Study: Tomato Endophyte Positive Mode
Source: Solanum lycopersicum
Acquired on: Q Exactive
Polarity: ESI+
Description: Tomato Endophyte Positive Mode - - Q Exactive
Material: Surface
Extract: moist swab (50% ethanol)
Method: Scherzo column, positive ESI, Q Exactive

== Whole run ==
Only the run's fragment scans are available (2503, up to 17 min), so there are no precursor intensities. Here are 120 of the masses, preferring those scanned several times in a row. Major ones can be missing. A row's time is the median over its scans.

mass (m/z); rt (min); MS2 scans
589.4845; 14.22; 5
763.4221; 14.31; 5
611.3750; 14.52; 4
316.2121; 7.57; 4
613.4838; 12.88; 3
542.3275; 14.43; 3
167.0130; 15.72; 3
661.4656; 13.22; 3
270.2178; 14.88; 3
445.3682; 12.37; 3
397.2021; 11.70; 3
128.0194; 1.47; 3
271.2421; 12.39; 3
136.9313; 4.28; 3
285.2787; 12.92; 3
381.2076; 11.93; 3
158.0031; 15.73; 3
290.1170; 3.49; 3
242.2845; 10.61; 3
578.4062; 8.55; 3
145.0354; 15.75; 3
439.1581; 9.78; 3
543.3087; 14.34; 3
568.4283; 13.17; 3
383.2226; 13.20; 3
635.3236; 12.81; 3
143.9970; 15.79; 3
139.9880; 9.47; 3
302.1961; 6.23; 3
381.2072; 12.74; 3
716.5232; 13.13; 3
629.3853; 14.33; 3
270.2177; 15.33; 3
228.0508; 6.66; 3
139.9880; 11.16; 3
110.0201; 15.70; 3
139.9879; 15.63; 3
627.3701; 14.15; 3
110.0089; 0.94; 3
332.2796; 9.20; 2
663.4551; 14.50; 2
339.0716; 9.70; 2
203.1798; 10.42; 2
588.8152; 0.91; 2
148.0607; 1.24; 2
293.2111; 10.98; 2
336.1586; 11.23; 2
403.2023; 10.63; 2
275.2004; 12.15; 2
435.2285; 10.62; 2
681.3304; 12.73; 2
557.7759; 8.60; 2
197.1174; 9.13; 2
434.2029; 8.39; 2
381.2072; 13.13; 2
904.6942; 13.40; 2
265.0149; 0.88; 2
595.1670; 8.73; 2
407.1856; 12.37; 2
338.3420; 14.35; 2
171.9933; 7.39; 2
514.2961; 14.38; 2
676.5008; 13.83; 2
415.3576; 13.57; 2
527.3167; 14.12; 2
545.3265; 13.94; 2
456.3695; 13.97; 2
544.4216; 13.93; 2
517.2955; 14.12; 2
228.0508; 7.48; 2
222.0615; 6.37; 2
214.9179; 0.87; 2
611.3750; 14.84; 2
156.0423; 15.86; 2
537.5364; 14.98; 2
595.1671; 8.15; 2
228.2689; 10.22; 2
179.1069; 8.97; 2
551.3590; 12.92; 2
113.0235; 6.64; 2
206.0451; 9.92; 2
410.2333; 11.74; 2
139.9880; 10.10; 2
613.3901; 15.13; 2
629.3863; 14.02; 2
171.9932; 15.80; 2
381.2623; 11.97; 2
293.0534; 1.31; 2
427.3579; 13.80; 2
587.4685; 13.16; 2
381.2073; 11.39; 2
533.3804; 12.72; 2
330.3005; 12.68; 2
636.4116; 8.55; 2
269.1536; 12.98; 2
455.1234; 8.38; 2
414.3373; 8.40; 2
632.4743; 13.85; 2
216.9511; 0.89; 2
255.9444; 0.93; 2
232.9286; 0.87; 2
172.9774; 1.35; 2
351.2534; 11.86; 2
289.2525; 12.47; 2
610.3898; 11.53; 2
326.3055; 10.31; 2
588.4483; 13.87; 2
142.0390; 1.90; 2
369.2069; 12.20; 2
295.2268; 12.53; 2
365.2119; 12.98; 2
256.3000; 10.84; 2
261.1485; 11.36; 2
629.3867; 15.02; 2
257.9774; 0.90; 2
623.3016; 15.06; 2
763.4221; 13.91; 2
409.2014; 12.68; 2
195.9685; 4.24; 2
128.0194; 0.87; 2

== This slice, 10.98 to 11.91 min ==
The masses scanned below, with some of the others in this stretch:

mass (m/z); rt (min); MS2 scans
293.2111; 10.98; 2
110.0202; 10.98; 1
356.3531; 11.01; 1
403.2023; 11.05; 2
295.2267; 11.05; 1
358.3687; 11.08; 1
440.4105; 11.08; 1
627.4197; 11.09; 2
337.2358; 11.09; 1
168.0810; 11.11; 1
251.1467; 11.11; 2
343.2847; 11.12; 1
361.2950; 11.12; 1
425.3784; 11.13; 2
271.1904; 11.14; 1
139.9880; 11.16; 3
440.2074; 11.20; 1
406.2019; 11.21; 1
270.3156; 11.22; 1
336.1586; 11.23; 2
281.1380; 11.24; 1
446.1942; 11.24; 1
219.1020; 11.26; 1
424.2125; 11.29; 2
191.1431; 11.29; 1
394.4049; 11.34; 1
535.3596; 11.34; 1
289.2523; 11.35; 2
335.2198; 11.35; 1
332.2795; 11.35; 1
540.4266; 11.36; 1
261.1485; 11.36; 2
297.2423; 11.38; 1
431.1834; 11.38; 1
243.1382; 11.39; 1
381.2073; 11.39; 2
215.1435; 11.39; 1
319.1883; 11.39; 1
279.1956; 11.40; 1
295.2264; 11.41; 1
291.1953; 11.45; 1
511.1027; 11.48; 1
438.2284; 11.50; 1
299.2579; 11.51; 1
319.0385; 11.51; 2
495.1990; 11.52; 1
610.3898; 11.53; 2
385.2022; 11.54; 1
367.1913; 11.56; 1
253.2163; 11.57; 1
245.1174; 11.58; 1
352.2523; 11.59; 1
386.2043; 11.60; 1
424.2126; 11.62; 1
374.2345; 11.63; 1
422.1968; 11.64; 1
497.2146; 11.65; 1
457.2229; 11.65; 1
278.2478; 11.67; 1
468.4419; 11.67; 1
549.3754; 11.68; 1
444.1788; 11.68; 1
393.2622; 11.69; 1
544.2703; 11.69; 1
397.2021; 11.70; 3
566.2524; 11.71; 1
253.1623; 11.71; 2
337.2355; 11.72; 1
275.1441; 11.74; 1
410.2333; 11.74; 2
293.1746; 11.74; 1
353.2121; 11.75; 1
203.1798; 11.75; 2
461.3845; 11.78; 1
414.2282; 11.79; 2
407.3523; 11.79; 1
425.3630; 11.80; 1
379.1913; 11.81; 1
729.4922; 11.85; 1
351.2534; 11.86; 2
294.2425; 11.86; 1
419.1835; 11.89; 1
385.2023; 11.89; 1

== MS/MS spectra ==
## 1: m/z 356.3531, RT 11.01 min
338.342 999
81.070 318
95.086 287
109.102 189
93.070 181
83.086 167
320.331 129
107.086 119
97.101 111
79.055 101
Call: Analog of FA 22:1; mass difference +17.0265, +H3N. That gives C22H46NO2+. The link is tentative.

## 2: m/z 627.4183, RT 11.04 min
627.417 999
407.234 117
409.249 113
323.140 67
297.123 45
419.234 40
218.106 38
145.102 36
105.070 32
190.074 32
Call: Small ions: 145.102 C11H13+, 105.070 C8H9+. Formula: undetermined. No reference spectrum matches.

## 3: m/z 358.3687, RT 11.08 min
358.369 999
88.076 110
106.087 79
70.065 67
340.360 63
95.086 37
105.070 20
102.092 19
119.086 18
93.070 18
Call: Fragments: 106.087 C4H12NO2+, 88.076 C4H10NO+. Tentative composition C22H48NO2+. (p = 0.80)

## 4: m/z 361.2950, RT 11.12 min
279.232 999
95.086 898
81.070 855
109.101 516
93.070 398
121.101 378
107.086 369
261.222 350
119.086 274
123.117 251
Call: Peaks explained: 279.232 C18H31O2+, 95.086 C7H11+. Likely formula C20H40O5 ([M+H]+, ion C20H41O5+). (p = 0.98) Class: Fatty Acyls.

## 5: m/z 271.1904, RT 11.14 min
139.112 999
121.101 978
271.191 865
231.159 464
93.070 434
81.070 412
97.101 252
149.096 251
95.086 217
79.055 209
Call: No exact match. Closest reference: 10-Methoxy-10-oxodecanoic acid, COC(=O)CCCCCCCCC(=O)O ([M+H]+ 217.1434), shifted by +54.0470 (+C4H6). Formula C15H26O4, [M+H]+. Treat the relationship as a lead only.

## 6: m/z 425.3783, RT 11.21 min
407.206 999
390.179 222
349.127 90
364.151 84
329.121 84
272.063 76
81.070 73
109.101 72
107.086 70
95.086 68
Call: Tentative composition C30H49O+.

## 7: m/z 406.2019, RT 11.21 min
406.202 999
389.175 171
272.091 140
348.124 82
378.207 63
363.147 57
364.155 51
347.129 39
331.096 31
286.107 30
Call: Fragment formulas: 389.175 C25H25O4+, 378.207 C24H28NO3+, 364.155 C22H22NO4+, 348.124 C21H18NO4+, 347.129 C22H19O4+, 272.091 C15H14NO4+. Formula only (level 4): ion C25H28NO4+; adduct uncertain.

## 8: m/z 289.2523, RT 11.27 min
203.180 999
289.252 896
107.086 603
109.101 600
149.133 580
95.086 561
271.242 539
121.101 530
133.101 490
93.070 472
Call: Fragments: 203.180 C15H23+, 149.133 C11H17+, 109.101 C8H13+, 107.086 C8H11+. Ion formula C20H33O+; adduct and structure open. (p = 1.00)

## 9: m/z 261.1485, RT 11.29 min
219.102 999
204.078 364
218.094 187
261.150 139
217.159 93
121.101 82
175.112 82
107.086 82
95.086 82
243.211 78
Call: Ion formula C16H21O3+; adduct and structure open. (p = 1.00)

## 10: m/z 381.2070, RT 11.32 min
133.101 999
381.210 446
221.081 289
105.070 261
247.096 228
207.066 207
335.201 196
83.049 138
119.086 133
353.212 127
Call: The ion is best explained as C24H29O4+.

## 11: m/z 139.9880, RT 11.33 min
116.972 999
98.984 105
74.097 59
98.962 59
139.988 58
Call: Reads as inorganic or metal-containing ion. (p = 0.80)

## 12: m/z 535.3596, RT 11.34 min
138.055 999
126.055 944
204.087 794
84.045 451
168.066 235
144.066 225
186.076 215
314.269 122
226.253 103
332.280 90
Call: Assigned ions: 204.087 C8H14NO5+, 138.055 C7H8NO2+, 126.055 C6H8NO2+. Tentative composition C26H51N2O9+. (p = 0.65)

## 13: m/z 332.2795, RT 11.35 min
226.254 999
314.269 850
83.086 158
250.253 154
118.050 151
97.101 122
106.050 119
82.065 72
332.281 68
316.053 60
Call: Tentative composition C18H38NO4+. (p = 0.63)

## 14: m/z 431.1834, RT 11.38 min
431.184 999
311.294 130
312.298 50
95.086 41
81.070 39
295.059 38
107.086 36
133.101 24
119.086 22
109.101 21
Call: Small ions: 133.101 C10H13+, 119.086 C9H11+, 107.086 C8H11+, 95.086 C7H11+, 81.070 C6H9+. Formula: undetermined. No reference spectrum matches.

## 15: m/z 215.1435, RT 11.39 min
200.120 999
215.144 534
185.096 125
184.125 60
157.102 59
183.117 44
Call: Ion formula C15H19O+; adduct and structure open. (p = 0.95)

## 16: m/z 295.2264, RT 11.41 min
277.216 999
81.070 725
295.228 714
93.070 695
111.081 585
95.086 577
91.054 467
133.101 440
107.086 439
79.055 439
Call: Precursor loses H2O to 277.216. A weak lead: FA 18:3;O, C18H30O3, [M+H]+. (p = 0.53)

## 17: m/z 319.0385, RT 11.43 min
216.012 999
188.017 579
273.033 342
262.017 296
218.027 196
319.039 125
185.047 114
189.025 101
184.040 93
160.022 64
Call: Ion formula C14H11N2O5S+; adduct and structure open. (p = 1.00) Class: Carboxylic acids and derivatives.

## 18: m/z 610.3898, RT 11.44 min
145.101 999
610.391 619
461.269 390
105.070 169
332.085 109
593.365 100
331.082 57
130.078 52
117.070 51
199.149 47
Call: Precursor loses NH3 to 593.365. Fragments: 593.365 C40H49O4+, 461.269 C30H37O4+, 199.149 C15H19+, 145.101 C11H13+, 117.070 C9H9+, 105.070 C8H9+. Tentative composition C40H52NO4+. (p = 0.76)

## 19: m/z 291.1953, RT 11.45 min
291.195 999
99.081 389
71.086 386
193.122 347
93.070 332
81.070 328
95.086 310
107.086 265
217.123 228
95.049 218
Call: A weak lead: FA 18:4;O2, C18H28O4, [M+H-H2O]+. (p = 0.52)

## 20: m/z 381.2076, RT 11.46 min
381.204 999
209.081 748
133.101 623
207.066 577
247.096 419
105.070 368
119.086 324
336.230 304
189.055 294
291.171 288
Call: Small ions: 133.101 C10H13+, 119.086 C9H11+, 105.070 C8H9+. Formula: undetermined. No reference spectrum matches.

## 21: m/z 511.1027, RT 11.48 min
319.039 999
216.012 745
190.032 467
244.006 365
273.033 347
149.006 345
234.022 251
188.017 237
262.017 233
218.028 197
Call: Formula: undetermined. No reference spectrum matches.

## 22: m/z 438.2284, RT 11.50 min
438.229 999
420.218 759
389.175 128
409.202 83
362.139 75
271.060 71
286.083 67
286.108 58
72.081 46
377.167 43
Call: Tentative composition C26H32NO5+. (p = 0.50)

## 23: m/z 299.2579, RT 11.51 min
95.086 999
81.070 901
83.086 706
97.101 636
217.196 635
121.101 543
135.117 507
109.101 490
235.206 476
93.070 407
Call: Likely formula C18H34O3 ([M+H]+, ion C18H35O3+). (p = 0.77).
Structure candidates for C18H34O3 [M+H]+, most likely first: FA 18:1+1O, CCCCCCCCC1OC1CCCCCCCC(=O)O: 0.23; 10-Oxooctadecanoic acid, CCCCCCCCC(=O)CCCCCCCCC(=O)O: 0.05; 12-Oxooctadecanoic acid, CCCCCCC(=O)CCCCCCCCCCC(=O)O: 0.04; something else: 0.68

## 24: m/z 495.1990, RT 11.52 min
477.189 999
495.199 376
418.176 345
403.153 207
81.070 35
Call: Precursor loses H2O to 477.189. Ranked ion formulas (unconfirmed): C23H31N2O10+, score 0.21. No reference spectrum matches.

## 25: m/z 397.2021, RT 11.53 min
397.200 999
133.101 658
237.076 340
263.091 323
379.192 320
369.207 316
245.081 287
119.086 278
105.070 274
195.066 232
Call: Reads as metal adduct ion. (p = 0.52)

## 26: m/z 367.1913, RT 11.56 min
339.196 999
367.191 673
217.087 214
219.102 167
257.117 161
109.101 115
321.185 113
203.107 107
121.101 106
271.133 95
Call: Precursor loses CO to 339.196, CH2O2 to 321.185. Tentative composition C23H27O4+. Another ion of the same compound would help confirm this. (p = 0.57)

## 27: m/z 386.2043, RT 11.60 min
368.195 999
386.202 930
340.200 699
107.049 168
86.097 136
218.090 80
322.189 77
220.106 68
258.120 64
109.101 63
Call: Precursor loses H2O to 368.195, CH2O2 to 340.200. Small ions: 109.101 C8H13+, 107.049 C7H7O+, 86.097 C5H12N+. Formula: undetermined. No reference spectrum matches.

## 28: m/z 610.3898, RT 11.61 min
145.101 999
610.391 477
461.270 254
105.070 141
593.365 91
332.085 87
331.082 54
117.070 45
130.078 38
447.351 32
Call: Tentative composition C40H52NO4+. (p = 0.76)

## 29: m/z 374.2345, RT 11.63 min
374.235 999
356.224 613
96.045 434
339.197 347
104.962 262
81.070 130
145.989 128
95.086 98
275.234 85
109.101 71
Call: Precursor loses H2O to 356.224, H2O + NH3 to 339.197. Tentative composition C17H37NNaO4S+. (p = 0.66)

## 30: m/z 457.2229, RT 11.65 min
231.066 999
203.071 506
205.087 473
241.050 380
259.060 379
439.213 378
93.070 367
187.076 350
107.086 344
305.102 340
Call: Fragments: 231.066 C13H11O4+, 205.087 C12H13O3+, 203.071 C12H11O3+. Tentative composition C26H33O7+. (p = 0.53)

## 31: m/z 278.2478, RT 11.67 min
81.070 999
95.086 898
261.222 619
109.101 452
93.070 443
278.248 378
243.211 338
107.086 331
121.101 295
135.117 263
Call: Peaks explained: 95.086 C7H11+, 81.070 C6H9+. Ion formula C18H32NO+; adduct and structure open. (p = 0.96)

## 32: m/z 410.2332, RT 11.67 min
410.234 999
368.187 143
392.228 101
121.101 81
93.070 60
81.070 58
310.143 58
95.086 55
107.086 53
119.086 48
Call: Precursor loses C3H6 to 368.187. Peaks explained: 368.187 C22H26NO4+, 121.101 C9H13+, 93.070 C7H9+. Tentative composition C25H32NO4+. (p = 0.79)

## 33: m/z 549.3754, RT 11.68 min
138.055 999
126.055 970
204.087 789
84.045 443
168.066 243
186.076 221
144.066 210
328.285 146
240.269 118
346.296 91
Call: Tentative composition C27H53N2O9+. (p = 0.51)

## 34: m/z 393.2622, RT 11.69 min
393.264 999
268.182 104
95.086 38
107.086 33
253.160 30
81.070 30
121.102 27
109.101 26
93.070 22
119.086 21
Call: Formula only (level 4): C23H36O5, [M+H]+.

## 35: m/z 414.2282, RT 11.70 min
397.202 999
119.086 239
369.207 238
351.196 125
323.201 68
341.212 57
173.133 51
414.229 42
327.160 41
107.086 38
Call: Tentative composition C24H32NO5+. (p = 0.66)

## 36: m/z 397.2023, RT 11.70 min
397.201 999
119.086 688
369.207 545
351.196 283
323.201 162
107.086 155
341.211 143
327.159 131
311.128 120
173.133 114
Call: Precursor loses CO to 369.207, CH2O2 to 351.196. Peaks explained: 369.207 C23H29O4+, 351.196 C23H27O3+, 323.201 C22H27O2+, 119.086 C9H11+. Tentative composition C24H29O5+. (p = 0.78)

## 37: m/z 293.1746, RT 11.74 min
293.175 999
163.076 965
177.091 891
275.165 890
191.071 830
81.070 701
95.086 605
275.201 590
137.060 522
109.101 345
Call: Fragments: 275.165 C17H23O3+, 177.091 C11H13O2+, 163.076 C10H11O2+. Ion formula C17H25O4+; adduct and structure open. (p = 0.98)

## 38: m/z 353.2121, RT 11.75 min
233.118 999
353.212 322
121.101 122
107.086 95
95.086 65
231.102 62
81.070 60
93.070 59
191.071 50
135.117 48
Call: Tentative composition C23H29O3+. (p = 0.80)

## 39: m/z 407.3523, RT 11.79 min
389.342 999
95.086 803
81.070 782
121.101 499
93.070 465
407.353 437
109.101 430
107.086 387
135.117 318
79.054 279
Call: Assigned product ions: 389.342 C26H45O2+, 95.086 C7H11+. Ion formula C26H47O3+; adduct and structure open. (p = 0.99)

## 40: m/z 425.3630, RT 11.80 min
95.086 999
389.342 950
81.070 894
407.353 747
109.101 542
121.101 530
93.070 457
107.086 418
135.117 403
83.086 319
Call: Level 3: related to the [M+H]+ ion of 11-deoxy Prostaglandin F1-beta, CCCCCC(O)C=CC1CCC(O)C1CCCCCCC(=O)O, with +C6H12 (+84.0939 Da). So [M+H]+ of C26H48O4. The formula is firmer than the structure.

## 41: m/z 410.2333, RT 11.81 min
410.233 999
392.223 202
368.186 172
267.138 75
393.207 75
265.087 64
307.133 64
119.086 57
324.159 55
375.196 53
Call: Tentative composition C25H32NO4+. (p = 0.53)

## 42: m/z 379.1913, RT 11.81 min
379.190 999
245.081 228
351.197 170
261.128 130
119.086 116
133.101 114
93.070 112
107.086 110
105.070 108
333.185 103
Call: Formula only (level 4): ion C24H27O4+; adduct uncertain.

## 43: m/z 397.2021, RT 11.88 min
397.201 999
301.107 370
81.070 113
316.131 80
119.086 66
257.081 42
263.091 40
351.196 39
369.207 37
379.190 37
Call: Tentative composition C24H29O5+. (p = 0.72)

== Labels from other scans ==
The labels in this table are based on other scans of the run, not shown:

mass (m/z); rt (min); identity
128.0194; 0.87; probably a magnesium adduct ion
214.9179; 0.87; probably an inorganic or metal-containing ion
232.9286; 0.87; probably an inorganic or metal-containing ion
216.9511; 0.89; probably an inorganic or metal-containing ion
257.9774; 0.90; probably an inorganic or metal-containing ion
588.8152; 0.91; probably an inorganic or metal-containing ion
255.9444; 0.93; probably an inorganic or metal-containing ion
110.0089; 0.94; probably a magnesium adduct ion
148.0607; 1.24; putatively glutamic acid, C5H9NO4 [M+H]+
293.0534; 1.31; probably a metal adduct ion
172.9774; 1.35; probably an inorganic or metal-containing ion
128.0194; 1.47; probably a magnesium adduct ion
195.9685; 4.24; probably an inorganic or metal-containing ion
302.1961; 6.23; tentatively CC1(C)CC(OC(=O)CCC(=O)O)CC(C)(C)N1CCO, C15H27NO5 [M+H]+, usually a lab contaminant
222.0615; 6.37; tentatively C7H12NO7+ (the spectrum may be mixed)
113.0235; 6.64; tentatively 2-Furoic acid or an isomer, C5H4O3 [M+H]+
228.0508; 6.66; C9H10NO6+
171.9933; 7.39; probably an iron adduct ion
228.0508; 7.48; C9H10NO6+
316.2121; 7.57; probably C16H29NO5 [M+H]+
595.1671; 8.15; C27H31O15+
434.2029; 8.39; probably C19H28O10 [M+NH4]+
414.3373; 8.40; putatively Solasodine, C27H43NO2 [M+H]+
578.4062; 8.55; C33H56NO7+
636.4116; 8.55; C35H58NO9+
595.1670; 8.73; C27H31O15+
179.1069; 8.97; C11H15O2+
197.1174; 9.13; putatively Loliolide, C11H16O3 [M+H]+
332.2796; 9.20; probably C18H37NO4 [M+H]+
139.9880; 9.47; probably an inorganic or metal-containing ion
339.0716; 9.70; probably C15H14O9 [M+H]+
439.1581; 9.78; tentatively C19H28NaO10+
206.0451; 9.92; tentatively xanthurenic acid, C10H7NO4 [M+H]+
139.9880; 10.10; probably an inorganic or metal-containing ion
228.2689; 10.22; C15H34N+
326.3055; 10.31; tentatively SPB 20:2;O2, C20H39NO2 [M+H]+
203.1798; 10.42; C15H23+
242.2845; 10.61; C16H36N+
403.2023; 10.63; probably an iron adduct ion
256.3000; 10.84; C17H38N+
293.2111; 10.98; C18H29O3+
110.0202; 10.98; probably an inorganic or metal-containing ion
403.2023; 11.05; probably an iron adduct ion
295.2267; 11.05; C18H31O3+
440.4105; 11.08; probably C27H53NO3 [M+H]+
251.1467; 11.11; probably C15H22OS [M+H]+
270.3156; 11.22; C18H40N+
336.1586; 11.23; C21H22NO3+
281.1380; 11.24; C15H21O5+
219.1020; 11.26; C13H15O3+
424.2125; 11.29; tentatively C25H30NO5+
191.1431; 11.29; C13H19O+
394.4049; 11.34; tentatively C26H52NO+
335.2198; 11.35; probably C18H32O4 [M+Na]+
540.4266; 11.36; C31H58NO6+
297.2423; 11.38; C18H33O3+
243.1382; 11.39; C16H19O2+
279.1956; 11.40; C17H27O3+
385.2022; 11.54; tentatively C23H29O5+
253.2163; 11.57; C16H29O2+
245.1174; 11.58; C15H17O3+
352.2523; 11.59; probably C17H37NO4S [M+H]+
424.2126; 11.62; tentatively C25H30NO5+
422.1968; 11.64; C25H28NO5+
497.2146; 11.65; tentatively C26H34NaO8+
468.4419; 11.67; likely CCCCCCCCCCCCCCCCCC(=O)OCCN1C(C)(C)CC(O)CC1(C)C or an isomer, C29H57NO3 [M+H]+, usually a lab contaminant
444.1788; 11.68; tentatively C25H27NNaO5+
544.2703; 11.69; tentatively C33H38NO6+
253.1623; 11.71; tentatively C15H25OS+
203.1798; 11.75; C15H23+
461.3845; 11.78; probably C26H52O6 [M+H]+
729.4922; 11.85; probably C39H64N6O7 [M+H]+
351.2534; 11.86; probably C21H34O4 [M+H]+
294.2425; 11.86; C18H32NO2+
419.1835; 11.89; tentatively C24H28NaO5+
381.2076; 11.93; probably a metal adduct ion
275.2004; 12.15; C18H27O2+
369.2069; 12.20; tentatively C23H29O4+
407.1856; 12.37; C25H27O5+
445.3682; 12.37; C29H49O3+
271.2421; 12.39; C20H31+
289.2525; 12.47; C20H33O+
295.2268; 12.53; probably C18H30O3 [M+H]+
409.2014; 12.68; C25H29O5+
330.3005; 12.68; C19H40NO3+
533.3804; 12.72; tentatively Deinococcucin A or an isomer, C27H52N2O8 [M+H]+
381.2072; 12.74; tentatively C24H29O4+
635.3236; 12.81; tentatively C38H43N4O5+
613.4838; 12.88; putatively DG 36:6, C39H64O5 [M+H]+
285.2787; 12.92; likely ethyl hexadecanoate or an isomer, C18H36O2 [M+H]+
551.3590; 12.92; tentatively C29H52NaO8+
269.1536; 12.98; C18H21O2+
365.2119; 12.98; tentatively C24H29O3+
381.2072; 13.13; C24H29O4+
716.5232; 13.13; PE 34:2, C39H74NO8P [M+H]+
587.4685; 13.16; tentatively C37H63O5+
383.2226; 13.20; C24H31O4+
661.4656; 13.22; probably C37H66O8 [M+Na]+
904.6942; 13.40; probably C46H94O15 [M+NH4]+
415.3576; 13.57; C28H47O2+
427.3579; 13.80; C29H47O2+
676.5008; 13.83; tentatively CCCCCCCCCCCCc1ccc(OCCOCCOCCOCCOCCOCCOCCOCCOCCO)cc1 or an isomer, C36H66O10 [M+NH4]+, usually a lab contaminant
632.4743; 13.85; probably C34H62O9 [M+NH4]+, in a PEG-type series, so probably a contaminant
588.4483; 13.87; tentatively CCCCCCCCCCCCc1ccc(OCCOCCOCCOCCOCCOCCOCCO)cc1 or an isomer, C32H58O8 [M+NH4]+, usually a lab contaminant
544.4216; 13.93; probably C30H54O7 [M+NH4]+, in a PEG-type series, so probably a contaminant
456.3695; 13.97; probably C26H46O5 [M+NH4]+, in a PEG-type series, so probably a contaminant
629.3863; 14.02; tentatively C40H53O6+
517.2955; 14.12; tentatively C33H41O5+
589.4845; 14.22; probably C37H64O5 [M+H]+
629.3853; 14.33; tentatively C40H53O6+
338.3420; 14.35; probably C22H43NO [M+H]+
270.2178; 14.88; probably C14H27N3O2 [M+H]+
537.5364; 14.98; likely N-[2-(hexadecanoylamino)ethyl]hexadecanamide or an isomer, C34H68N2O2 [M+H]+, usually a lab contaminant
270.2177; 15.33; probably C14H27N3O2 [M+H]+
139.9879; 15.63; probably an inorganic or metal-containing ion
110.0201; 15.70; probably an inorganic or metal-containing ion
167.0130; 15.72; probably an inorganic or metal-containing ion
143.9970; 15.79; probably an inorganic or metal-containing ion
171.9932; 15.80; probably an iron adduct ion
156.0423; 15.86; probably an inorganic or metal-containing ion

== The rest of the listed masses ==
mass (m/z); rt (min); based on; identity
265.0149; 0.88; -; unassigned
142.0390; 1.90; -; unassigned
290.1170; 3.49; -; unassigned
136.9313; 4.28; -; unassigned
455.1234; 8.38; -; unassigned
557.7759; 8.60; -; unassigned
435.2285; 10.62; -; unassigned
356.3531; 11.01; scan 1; C22H46NO2+
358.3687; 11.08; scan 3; tentatively C22H48NO2+
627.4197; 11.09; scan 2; unassigned
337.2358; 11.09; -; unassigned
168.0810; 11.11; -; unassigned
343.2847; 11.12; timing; probably [M+H-H2O]+ of the molecule that gives 361.2950 (C20H40O5)
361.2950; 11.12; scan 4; probably C20H40O5 [M+H]+
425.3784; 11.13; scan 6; tentatively C30H49O+
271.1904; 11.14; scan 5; probably C15H26O4 [M+H]+
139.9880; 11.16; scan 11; probably an inorganic or metal-containing ion
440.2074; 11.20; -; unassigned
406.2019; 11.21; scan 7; C25H28NO4+
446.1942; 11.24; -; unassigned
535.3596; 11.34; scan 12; tentatively C26H51N2O9+
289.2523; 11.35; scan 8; C20H33O+
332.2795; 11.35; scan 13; tentatively C18H38NO4+
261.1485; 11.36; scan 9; C16H21O3+
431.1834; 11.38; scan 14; unassigned
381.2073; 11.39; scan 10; C24H29O4+
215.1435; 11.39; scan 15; C15H19O+
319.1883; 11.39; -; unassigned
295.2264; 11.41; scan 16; tentatively FA 18:3;O, C18H30O3 [M+H]+
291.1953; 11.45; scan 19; tentatively FA 18:4;O2, C18H28O4 [M+H-H2O]+
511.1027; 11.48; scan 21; unassigned
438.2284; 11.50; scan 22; tentatively C26H32NO5+
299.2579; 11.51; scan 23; probably C18H34O3 [M+H]+
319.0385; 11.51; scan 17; C14H11N2O5S+
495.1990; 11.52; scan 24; unassigned
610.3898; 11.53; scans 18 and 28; tentatively C40H52NO4+
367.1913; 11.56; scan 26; tentatively C23H27O4+
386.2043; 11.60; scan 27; unassigned
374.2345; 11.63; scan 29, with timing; probably [M+Na]+ of the molecule that gives 352.2523 (C17H37NO4S)
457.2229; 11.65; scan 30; tentatively C26H33O7+
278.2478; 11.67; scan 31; C18H32NO+
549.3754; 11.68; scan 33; tentatively C27H53N2O9+
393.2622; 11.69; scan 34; probably C23H36O5 [M+H]+
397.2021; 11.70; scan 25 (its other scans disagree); probably a metal adduct ion
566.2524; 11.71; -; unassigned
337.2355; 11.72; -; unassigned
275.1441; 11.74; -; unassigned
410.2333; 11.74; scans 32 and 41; tentatively C25H32NO4+
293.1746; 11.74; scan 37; C17H25O4+
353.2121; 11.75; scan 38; tentatively C23H29O3+
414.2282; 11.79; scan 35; tentatively C24H32NO5+
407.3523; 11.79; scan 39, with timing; probably [M+H-H2O]+ of the molecule that gives 425.3630 (C26H48O4)
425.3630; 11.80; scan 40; probably C26H48O4 [M+H]+
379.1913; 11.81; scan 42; C24H27O4+
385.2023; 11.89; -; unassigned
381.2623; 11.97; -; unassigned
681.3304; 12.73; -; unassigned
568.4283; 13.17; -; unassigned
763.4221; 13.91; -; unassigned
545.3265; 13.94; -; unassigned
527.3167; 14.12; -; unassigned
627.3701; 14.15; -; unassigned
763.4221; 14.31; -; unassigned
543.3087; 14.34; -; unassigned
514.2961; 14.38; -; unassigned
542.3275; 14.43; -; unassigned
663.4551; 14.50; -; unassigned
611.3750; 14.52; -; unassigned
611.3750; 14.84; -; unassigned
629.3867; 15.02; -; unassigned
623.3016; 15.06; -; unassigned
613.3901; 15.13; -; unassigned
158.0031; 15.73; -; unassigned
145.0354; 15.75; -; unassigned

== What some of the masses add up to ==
- At 11.12 min, 2 masses probably come from one molecule, C20H40O5: 361.2950 [M+H]+ and 343.2847 [M+H-H2O]+.
- At 11.59 min, 2 masses probably come from one molecule, C17H37NO4S: 352.2523 [M+H]+ and 374.2345 [M+Na]+.
- At 11.80 min, 2 masses probably come from one molecule, C26H48O4: 425.3630 [M+H]+ and 407.3523 [M+H-H2O]+.